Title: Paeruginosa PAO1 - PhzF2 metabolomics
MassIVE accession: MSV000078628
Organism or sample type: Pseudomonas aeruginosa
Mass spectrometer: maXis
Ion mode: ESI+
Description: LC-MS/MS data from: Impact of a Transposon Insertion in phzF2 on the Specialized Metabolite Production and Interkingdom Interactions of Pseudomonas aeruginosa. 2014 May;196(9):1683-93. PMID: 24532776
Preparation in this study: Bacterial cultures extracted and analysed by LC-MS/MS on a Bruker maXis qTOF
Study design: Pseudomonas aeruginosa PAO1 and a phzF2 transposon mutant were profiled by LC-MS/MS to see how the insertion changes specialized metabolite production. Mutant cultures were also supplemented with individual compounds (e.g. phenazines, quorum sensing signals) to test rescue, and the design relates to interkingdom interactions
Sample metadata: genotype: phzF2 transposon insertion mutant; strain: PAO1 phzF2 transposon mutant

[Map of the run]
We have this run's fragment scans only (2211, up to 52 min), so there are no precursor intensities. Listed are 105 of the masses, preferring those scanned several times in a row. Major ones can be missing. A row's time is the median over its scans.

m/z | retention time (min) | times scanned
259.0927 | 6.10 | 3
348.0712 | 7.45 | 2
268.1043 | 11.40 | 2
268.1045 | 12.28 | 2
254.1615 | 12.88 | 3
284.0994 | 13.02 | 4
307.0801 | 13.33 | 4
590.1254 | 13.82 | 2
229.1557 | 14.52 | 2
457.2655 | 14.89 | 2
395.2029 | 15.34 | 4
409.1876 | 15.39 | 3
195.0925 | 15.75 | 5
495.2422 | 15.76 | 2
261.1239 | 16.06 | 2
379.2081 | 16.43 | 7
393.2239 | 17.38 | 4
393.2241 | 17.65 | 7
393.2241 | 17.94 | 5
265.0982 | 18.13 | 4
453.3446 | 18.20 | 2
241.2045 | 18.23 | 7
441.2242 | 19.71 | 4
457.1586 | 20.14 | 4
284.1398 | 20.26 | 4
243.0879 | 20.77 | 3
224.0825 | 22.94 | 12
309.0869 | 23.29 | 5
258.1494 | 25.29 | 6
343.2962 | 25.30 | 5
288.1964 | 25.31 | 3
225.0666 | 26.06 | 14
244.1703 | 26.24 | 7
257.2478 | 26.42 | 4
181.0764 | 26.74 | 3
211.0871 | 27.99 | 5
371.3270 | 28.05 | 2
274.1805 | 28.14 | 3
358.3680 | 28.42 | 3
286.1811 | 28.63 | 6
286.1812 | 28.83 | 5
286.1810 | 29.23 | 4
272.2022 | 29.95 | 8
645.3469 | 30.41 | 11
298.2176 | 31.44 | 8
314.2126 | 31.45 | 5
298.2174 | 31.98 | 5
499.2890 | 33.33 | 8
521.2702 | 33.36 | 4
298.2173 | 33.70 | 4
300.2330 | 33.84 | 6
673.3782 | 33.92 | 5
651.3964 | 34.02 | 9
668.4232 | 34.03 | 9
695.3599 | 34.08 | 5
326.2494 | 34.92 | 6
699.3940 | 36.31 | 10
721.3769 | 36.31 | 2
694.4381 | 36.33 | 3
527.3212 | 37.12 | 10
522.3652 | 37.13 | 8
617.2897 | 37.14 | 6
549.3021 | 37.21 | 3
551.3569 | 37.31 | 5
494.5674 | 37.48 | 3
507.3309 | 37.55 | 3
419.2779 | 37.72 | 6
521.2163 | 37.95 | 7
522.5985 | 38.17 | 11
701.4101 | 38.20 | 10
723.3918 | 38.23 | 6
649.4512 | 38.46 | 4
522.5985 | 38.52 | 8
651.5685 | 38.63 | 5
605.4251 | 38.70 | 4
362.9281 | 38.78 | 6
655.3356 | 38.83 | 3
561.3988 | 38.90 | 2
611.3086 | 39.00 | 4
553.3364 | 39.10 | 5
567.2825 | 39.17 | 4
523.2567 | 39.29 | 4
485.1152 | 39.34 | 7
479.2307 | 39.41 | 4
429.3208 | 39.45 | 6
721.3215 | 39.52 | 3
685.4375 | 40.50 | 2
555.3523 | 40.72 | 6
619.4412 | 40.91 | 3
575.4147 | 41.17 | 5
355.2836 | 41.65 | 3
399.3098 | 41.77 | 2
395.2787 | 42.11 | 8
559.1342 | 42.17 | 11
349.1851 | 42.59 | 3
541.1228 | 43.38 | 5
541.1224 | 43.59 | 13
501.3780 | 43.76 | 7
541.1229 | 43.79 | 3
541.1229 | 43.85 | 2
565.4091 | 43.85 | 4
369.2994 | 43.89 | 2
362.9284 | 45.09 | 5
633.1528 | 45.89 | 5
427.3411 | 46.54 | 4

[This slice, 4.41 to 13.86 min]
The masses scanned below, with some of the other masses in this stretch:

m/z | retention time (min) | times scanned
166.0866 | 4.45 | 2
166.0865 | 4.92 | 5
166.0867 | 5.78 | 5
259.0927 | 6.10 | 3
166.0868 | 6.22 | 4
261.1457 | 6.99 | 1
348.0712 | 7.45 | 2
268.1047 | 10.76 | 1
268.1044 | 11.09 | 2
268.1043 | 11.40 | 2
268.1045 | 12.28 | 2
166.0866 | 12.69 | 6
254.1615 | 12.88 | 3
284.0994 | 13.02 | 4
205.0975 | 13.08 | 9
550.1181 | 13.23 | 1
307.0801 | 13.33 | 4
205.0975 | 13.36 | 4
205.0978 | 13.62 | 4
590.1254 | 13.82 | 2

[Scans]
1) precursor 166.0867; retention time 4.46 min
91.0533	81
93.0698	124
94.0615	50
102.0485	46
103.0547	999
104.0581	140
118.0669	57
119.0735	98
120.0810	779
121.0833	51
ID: Neutral losses: CH2O2 to 120.0810. Fragments: 120.0810 C8H10N+, 103.0547 C8H7+. Tentatively Phenylalanine, NC(Cc1ccccc1)C(=O)O (C9H11NO2, [M+H]+). (p = 0.50).
Possible structures for C9H11NO2 [M+H]+ (probability): Phenylalanine, NC(Cc1ccccc1)C(=O)O 0.50 | something else 0.50

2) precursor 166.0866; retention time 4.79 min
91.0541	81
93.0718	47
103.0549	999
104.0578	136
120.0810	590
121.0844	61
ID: Neutral losses: CH2O2 to 120.0810. Tentatively Phenylalanine, NC(Cc1ccccc1)C(=O)O (C9H11NO2, [M+H]+). (p = 0.51).
Possible structures for C9H11NO2 [M+H]+ (probability): Phenylalanine, NC(Cc1ccccc1)C(=O)O 0.51 | something else 0.49

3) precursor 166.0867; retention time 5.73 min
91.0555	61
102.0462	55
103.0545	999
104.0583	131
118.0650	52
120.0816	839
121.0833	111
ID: Neutral losses: CH2O2 to 120.0816. Fragment formulas: 120.0816 C8H10N+, 118.0650 C8H8N+, 103.0545 C8H7+. Tentatively Phenylalanine, NC(Cc1ccccc1)C(=O)O (C9H11NO2, [M+H]+). (p = 0.50).
Possible structures for C9H11NO2 [M+H]+ (probability): Phenylalanine, NC(Cc1ccccc1)C(=O)O 0.50 | something else 0.50

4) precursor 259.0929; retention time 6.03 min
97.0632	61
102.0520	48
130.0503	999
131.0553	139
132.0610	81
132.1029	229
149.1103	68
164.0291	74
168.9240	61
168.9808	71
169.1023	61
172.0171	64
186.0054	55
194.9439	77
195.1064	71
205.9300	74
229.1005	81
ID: The ion at 130.0503 would be the monomer if this is a proton-bound dimer. Neutral losses: C5H7NO3 to 130.0503. Small ions: 130.0503 C5H8NO3+.

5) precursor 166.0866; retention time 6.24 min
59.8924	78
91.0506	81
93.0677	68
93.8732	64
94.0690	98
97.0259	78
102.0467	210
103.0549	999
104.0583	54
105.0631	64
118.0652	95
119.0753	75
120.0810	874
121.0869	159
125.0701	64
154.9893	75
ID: Neutral losses: CH2O2 to 120.0810. Likely formula C9H11NO2 ([M+H]+, ion C9H12NO2+). A better scan would help confirm this. (p = 0.82).
Possible structures for C9H11NO2 [M+H]+ (probability): Phenylalanine, NC(Cc1ccccc1)C(=O)O 0.24 | something else 0.76

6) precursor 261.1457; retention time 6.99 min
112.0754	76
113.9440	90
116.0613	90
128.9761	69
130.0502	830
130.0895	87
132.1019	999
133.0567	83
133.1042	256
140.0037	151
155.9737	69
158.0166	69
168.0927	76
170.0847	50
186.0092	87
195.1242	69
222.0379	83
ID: Neutral losses: C5H7NO3 to 132.1019. Ion formula probably C11H21N2O5+. (p = 0.56).
Possible structures for C11H20N2O5 [M+H]+ (probability): 2-[[(4S)-4-amino-4-carboxybutanoyl]amino]hexanoic acid, CCCCC(NC(=O)CCC(N)C(=O)O)C(=O)O 0.13 | gamma-Glu-Ile, CCC(C)C(NC(=O)CCC(N)C(=O)O)C(=O)O 0.06 | gamma-Glutamylleucine, CC(C)CC(NC(=O)CCC(N)C(=O)O)C(=O)O 0.04 | something else 0.77

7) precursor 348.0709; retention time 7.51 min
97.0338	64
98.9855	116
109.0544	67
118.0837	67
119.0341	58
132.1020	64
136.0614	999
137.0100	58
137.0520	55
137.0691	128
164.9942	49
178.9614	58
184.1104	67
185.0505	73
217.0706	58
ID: Peaks explained: 137.0100 C4HN4O2+, 119.0341 C4H7O4+. Tentatively 2'-Adenylic acid, Nc1ncnc2c1ncn2C1OC(CO)C(O)C1OP(=O)(O)O (C10H14N5O7P, [M+H]+). (p = 0.50). Class: Purine nucleotides.
Possible structures for C10H14N5O7P [M+H]+ (probability): 2'-Adenylic acid, Nc1ncnc2c1ncn2C1OC(CO)C(O)C1OP(=O)(O)O 0.50 | 3'-AMP, Nc1ncnc2c1ncn2C1OC(CO)C(OP(=O)(O)O)C1O 0.23 | something else 0.27

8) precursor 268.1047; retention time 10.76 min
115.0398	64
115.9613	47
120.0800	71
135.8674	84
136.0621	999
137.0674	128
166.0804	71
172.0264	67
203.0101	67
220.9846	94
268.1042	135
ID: Neutral losses: C5H8O4 to 136.0621. Tentatively Adenosine, Nc1ncnc2c1ncn2C1OC(CO)C(O)C1O or a related isomer (C10H13N5O4, [M+H]+). (p = 0.53).
Possible structures for C10H13N5O4 [M+H]+ (probability): Adenosine, Nc1ncnc2c1ncn2C1OC(CO)C(O)C1O 0.46 | 2-(6-aminopurin-9-yl)-5-methoxyoxolane-3,4-diol, COC1OC(n2cnc3c(N)ncnc32)C(O)C1O 0.04 | 2-(hydroxymethyl)-5-(2-imino-1H-purin-9-yl)oxolane-3,4-diol, N=c1nc2c(c[nH]1)ncn2C1OC(CO)C(O)C1O 0.03 | something else 0.47

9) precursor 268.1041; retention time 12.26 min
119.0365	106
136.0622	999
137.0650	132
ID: Neutral losses: C5H8O4 to 136.0622. [M+H]+ of C10H13N5O4, probably Adenosine, Nc1ncnc2c1ncn2C1OC(CO)C(O)C1O. A better scan would help confirm this. (p = 0.70).
Possible structures for C10H13N5O4 [M+H]+ (probability): Adenosine, Nc1ncnc2c1ncn2C1OC(CO)C(O)C1O 0.70 | something else 0.30

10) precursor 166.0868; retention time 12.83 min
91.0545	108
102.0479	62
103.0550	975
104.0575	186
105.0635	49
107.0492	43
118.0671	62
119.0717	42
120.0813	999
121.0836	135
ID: Neutral losses: CH2O2 to 120.0813, C2H5NO2 to 91.0545. [M+H]+ of C9H11NO2, probably Phenylalanine, NC(Cc1ccccc1)C(=O)O. A better scan would help confirm this. (p = 0.89).
Possible structures for C9H11NO2 [M+H]+ (probability): Phenylalanine, NC(Cc1ccccc1)C(=O)O 0.89 | something else 0.11

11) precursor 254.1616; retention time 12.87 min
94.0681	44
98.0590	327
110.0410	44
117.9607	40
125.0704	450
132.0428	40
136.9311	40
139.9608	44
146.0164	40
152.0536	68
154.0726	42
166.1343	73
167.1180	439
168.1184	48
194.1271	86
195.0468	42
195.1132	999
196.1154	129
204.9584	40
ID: Assigned ions: 195.1132 C10H15N2O2+, 167.1180 C9H15N2O+, 166.1343 C9H16N3+, 154.0726 C5H8N5O+, 125.0704 C6H9N2O+. Tentatively Verpacamide A, NC(N)=NCCCC1NC(=O)C2CCCN2C1=O or a related isomer (C11H19N5O2, [M+H]+). (p = 0.51).
Possible structures for C11H19N5O2 [M+H]+ (probability): Verpacamide A, NC(N)=NCCCC1NC(=O)C2CCCN2C1=O 0.42 | something else 0.58

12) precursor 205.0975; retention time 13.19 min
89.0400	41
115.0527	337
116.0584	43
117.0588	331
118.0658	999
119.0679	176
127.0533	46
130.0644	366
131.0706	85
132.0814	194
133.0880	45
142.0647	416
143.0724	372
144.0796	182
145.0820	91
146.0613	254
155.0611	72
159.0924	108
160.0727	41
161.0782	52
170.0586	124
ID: Fragments: 142.0647 C10H8N+, 130.0644 C9H8N+, 118.0658 C8H8N+. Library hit: Tryptophan; C11H12N2O2; [M+H]+; C(=O)(O)C(N)Cc1c[nH]c2ccccc12.

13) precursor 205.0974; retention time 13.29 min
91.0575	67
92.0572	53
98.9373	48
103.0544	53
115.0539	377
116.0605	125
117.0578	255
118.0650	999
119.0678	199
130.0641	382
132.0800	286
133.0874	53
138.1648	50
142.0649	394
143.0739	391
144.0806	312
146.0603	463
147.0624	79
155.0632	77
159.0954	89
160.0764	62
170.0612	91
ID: Assigned ions: 146.0603 C9H8NO+, 142.0649 C10H8N+, 118.0650 C8H8N+. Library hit: Tryptophan; C11H12N2O2; [M+H]+; NC(Cc1c[nH]c2ccccc12)C(=O)O.

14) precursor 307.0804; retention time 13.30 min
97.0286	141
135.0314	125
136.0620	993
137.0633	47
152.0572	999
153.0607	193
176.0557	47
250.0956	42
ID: Small ions: 136.0620 C5H6N5+, 97.0286 C5H5O2+. Possible markers: 136.0620 (protonated adenine).

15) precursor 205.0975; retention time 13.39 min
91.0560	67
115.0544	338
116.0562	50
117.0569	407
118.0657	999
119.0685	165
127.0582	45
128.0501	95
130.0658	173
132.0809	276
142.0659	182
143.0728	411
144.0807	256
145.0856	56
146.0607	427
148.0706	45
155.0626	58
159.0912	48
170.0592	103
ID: Putatively Tryptophan (C11H12N2O2, [M+H]+): [nH]1cc(CC(N)C(=O)O)c2ccccc12

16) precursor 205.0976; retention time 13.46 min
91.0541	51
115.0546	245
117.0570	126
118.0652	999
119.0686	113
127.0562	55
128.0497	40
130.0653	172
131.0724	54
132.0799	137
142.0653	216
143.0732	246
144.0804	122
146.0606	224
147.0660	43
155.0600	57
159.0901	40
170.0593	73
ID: Tryptophan, C11H12N2O2, [M+H]+, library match (level 2). SMILES NC(Cc1c[nH]c2ccccc12)C(=O)O

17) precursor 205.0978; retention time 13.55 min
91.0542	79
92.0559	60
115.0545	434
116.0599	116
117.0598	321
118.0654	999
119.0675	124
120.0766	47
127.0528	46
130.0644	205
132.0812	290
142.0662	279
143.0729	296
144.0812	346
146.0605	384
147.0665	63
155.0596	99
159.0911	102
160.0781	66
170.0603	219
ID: Fragments: 146.0605 C9H8NO+, 144.0812 C10H10N+, 142.0662 C10H8N+, 132.0812 C9H10N+, 118.0654 C8H8N+, 115.0545 C9H7+. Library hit: Tryptophan; C11H12N2O2; [M+H]+; NC(Cc1c[nH]c2ccccc12)C(=O)O.

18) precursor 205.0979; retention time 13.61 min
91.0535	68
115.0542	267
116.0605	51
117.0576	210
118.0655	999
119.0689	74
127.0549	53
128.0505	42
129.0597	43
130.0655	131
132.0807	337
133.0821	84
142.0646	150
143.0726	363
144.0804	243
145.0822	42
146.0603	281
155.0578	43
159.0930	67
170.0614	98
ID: Fragment formulas: 132.0807 C9H10N+, 118.0655 C8H8N+. C11H12N2O2, seen as [M+H]+. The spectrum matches Tryptophan, NC(Cc1c[nH]c2ccccc12)C(=O)O (MSI level 2).

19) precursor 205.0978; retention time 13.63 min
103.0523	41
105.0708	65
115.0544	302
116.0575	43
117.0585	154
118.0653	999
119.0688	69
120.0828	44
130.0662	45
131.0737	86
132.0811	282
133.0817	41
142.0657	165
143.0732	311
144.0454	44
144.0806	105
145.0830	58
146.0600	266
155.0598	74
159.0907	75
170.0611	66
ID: Peaks explained: 146.0600 C9H8NO+, 144.0806 C10H10N+, 142.0657 C10H8N+, 132.0811 C9H10N+, 118.0653 C8H8N+, 115.0544 C9H7+. Putatively Tryptophan (C11H12N2O2, [M+H]+): NC(Cc1c[nH]c2ccccc12)C(=O)O A positional isomer or stereoisomer could give the same spectrum.

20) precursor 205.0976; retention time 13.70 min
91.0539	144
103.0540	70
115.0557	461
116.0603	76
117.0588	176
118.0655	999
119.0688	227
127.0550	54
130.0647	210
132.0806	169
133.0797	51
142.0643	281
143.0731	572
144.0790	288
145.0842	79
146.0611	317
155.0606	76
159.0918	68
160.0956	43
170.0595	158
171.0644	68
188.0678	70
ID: Assigned ions: 146.0611 C9H8NO+, 118.0655 C8H8N+. Neutral formula C11H12N2O2 ([M+H]+); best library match Tryptophan, SMILES NC(Cc1c[nH]c2ccccc12)C(=O)O. Stereochemistry is not determined.

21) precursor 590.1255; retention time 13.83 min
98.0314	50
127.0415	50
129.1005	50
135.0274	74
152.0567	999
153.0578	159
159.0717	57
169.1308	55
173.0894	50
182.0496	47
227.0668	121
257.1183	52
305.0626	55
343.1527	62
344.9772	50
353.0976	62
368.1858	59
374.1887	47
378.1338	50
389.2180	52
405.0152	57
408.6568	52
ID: Likely formula C19H24N7O13P ([M+H]+, ion C19H25N7O13P+). (p = 0.88). Class: Purine nucleotides.
Possible structures for C19H24N7O13P [M+H]+ (probability): Nc1nc2c(ncn2C2OC(CO)C(OP(=O)(O)OCC3OC(n4ccc(=O)[nH]c4=O)C(O)C3O)C2O)c(=O)[nH]1 0.10 | N=c1nc(O)c2ncn(C3OC(COP(=O)(O)OC4C(O)C(CO)OC4n4ccc(O)nc4=O)C(O)C3O)c2[nH]1 0.06 | Nc1nc2c(ncn2C2OC(COP(=O)(O)OC3C(CO)OC(n4ccc(=O)[nH]c4=O)C3O)C(O)C2O)c(=O)[nH]1 0.05 | Nc1nc2c(ncn2C2OC(COP(=O)(O)OCC3OC(n4ccc(=O)[nH]c4=O)C(O)C3O)C(O)C2O)c(=O)[nH]1 0.04 | something else 0.75

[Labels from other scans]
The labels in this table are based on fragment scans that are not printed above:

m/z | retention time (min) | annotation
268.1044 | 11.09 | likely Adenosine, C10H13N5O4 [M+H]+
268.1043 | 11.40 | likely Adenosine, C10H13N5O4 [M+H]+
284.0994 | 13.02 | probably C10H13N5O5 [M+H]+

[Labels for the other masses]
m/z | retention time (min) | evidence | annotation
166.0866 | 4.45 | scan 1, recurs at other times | tentatively Phenylalanine, C9H11NO2 [M+H]+ (perhaps background, or a peak's tail)
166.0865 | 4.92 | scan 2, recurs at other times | tentatively Phenylalanine, C9H11NO2 [M+H]+ (perhaps background, or a peak's tail)
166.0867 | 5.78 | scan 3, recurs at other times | tentatively Phenylalanine, C9H11NO2 [M+H]+ (perhaps background, or a peak's tail)
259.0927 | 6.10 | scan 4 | unknown
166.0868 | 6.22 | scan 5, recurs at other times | probably C9H11NO2 [M+H]+ (perhaps background, or a peak's tail)
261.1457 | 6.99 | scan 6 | tentatively C11H21N2O5+
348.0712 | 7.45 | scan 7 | tentatively 2'-Adenylic acid, C10H14N5O7P [M+H]+
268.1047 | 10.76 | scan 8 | tentatively Adenosine or an isomer, C10H13N5O4 [M+H]+
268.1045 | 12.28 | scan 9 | likely Adenosine, C10H13N5O4 [M+H]+
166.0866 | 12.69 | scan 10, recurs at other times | likely Phenylalanine, C9H11NO2 [M+H]+ (perhaps background, or a peak's tail)
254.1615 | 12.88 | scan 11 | tentatively Verpacamide A or an isomer, C11H19N5O2 [M+H]+
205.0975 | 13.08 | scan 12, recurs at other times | putatively Tryptophan, C11H12N2O2 [M+H]+ (perhaps background, or a peak's tail)
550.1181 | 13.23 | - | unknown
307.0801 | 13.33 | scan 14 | unknown
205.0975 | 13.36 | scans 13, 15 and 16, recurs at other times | putatively Tryptophan, C11H12N2O2 [M+H]+ (perhaps background, or a peak's tail)
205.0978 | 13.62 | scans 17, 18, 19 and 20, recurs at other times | putatively Tryptophan, C11H12N2O2 [M+H]+ (perhaps background, or a peak's tail)
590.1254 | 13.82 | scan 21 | probably C19H24N7O13P [M+H]+